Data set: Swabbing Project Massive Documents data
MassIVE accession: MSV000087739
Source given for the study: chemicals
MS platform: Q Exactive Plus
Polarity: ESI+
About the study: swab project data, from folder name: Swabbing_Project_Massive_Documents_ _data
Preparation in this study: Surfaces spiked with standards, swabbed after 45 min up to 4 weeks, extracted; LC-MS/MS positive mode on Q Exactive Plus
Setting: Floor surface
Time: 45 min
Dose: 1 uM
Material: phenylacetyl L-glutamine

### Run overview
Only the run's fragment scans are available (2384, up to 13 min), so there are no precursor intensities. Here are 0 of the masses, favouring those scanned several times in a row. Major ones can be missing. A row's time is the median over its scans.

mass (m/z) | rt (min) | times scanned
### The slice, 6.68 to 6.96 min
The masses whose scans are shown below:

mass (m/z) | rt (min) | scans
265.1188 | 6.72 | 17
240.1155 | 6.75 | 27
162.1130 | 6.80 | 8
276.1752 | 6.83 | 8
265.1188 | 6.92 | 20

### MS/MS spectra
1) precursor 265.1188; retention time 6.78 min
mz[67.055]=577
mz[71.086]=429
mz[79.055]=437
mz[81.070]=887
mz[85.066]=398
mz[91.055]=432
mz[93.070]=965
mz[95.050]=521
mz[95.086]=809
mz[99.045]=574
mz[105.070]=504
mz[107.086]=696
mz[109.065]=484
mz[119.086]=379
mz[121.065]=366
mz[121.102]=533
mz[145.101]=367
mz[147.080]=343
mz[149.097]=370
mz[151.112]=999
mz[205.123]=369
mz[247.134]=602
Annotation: Ion formula C13H17N2O4+; adduct and structure open. This scan alone may not settle the call.

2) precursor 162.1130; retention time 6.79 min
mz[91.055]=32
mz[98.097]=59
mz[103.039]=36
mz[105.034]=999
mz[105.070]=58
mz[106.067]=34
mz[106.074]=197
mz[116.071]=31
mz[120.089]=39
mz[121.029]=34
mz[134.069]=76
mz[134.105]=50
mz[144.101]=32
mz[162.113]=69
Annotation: Ion formula probably C7H16NO3+. Much of the strong signal is not assigned to this ion.

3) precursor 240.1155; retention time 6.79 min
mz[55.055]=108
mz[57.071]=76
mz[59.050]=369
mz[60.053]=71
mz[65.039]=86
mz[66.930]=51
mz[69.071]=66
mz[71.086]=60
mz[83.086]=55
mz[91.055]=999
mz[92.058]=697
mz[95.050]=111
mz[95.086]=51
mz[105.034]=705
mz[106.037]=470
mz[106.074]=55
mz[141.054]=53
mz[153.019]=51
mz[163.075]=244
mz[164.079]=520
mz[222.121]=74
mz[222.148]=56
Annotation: Ion C13H19ClNO+, likely [M+H]+ of C13H18ClNO; structure open. This scan alone may not settle the call.

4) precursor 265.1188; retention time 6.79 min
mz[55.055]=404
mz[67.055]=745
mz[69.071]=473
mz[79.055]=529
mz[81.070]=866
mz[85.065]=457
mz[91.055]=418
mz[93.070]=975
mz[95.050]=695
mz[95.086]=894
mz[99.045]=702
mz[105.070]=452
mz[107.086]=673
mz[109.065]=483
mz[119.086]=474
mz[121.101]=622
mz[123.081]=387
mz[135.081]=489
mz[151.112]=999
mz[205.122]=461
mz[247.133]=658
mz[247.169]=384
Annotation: Ion formula C13H17N2O4+; adduct and structure open. This scan alone may not settle the call.

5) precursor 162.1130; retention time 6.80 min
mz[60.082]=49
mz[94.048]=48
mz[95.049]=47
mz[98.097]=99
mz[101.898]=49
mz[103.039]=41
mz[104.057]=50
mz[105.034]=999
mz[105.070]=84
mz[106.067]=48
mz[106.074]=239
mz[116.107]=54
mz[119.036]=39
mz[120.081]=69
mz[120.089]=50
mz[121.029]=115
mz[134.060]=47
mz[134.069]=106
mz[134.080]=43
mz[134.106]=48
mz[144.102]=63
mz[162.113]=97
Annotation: Fragments: 144.102 C7H14NO2+, 116.107 C6H14NO+, 103.039 C4H7O3+, 98.097 C6H12N+, 95.049 C6H7O+, 60.082 C3H10N+. Ion formula probably C7H16NO3+. Much of the strong signal is not assigned to this ion.

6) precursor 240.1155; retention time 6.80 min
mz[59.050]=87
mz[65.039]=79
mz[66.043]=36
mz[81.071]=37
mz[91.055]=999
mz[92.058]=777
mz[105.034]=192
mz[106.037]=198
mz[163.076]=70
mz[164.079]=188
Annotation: Ion formula probably C13H19ClNO+. This scan alone may not settle the call.

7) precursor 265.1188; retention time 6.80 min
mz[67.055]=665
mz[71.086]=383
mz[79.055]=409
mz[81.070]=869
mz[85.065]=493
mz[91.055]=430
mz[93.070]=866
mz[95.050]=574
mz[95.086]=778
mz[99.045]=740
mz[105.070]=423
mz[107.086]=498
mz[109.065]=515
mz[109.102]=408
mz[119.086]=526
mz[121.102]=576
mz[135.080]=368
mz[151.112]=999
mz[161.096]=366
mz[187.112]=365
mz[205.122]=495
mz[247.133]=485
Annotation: Ion formula C13H17N2O4+; adduct and structure open. This scan alone may not settle the call.

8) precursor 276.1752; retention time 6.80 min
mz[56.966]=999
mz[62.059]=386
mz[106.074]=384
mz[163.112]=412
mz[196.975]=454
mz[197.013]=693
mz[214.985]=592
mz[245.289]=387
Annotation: Ion formula probably C20H22N+. This scan alone may not settle the call.

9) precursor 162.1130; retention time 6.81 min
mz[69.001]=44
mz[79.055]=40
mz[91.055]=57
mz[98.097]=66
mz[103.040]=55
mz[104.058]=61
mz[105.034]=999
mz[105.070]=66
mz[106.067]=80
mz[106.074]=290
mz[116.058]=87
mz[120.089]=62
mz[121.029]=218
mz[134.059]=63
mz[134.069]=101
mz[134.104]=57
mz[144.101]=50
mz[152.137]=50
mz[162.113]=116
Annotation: Fragment formulas: 98.097 C6H12N+, 91.055 C7H7+. Ion formula probably C7H16NO3+. Much of the strong signal is not assigned to this ion.

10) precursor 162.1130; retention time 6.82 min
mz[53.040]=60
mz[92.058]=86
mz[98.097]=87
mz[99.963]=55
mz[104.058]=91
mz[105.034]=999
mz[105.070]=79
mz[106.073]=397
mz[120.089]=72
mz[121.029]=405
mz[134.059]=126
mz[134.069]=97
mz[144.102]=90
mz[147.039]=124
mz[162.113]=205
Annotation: Ion formula probably C7H16NO3+. Much of the strong signal is not assigned to this ion.

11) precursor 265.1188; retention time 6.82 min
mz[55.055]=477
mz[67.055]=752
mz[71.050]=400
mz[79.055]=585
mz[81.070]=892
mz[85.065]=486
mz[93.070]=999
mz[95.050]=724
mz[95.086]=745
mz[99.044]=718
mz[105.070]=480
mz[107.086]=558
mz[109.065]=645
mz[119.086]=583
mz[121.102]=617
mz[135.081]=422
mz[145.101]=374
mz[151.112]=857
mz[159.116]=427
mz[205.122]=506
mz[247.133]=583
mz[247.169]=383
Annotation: Ion formula C13H17N2O4+; adduct and structure open. This scan alone may not settle the call.

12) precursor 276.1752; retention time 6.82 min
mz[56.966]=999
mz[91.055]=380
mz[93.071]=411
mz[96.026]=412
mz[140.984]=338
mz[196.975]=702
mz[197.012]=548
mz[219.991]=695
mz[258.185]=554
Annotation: Ion formula probably C20H22N+. This scan alone may not settle the call.

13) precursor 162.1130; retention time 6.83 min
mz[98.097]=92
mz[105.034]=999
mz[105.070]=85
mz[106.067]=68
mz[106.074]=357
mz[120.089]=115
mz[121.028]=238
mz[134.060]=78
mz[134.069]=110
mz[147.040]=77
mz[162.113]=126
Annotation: Ion formula probably C7H16NO3+. Much of the strong signal is not assigned to this ion.

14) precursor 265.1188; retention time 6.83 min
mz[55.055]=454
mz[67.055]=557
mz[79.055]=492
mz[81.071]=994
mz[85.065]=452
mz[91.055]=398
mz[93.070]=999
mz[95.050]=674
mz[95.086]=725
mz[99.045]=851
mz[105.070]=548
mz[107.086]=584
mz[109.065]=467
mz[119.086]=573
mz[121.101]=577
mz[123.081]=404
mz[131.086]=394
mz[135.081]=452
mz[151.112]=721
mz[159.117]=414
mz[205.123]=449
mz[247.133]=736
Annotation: Ion formula C13H17N2O4+; adduct and structure open. This scan alone may not settle the call.

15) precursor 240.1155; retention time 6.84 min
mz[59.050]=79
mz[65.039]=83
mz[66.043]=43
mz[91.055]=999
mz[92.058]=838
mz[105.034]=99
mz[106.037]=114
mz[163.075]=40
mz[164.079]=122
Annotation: Ion formula probably C13H19ClNO+. This scan alone may not settle the call. Much of the strong signal is not assigned to this ion.

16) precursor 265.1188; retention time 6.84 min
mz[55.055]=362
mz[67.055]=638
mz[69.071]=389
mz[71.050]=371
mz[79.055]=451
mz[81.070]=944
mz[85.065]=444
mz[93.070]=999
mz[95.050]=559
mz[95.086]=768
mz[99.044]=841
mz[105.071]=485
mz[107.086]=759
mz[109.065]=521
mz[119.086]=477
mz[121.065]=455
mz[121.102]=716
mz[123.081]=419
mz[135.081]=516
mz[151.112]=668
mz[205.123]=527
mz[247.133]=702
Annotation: Ion formula C13H17N2O4+; adduct and structure open. This scan alone may not settle the call.

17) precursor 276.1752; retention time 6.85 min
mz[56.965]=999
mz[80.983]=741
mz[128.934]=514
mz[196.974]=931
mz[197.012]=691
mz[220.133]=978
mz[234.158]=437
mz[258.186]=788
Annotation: Ion formula C20H22N+; adduct and structure open. This scan alone may not settle the call.

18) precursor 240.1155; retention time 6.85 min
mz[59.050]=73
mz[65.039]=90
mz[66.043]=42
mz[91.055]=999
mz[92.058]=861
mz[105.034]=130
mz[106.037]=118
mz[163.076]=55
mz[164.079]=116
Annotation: Ion formula probably C13H19ClNO+. This scan alone may not settle the call.

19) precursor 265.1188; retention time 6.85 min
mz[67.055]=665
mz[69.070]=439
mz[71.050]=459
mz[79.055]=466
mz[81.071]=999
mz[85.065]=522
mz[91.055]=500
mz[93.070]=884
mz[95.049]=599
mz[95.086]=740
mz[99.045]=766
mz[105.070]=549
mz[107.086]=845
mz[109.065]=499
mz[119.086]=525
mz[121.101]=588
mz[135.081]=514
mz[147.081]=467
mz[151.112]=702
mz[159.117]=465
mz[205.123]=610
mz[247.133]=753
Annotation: Ion formula C13H17N2O4+; adduct and structure open. This scan alone may not settle the call.

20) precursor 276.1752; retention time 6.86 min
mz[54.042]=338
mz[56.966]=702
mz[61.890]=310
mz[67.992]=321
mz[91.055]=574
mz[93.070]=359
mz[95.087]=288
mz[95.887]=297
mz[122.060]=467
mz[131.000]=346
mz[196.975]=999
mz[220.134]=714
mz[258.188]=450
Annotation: Ion formula C20H22N+; adduct and structure open. This scan alone may not settle the call.

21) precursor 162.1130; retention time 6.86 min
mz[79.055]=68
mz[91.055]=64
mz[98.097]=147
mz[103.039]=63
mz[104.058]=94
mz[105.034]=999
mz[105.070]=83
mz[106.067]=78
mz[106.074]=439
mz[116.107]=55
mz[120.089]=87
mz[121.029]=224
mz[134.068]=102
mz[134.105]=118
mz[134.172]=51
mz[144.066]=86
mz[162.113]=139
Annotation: Assigned product ions: 98.097 C6H12N+, 91.055 C7H7+, 79.055 C6H7+. Ion formula probably C7H16NO3+. Much of the strong signal is not assigned to this ion.

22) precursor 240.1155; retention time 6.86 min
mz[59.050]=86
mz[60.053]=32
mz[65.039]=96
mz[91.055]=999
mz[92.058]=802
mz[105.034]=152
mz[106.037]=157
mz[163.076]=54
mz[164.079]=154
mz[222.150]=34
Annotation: Ion formula probably C13H19ClNO+. This scan alone may not settle the call.

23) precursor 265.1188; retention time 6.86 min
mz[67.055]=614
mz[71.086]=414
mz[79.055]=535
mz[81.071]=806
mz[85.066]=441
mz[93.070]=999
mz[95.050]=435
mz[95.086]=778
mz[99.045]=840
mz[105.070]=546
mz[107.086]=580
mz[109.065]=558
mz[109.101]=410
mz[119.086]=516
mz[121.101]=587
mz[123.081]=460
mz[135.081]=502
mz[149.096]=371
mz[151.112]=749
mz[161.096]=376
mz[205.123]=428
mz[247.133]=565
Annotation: Ion formula C13H17N2O4+; adduct and structure open. This scan alone may not settle the call.

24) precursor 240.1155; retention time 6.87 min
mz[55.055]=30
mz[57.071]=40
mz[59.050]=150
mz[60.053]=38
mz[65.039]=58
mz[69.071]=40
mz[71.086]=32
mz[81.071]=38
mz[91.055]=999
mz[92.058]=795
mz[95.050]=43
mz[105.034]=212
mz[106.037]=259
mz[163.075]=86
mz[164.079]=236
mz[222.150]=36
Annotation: Ion formula probably C13H19ClNO+. This scan alone may not settle the call.

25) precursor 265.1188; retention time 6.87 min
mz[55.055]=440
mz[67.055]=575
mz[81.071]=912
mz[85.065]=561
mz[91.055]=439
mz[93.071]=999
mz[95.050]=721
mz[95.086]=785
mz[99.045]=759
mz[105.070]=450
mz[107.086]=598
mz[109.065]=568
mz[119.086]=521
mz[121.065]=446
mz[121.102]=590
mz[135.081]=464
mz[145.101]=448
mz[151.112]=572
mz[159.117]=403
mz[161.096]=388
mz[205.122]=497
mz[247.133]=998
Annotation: Ion formula C13H17N2O4+; adduct and structure open. This scan alone may not settle the call.

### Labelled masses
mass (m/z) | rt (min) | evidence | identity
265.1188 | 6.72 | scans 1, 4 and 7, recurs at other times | probably C13H17N2O4+ (perhaps background, or a peak's tail)
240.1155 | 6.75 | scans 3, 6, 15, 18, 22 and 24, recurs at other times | probably C13H18ClNO [M+H]+ (perhaps background, or a peak's tail)
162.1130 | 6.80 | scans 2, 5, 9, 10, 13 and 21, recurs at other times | tentatively C7H16NO3+ (the spectrum may be mixed) (perhaps background, or a peak's tail)
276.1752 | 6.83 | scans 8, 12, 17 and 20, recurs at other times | tentatively C20H22N+ (perhaps background, or a peak's tail)
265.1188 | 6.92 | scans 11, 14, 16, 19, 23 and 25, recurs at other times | probably C13H17N2O4+ (perhaps background, or a peak's tail)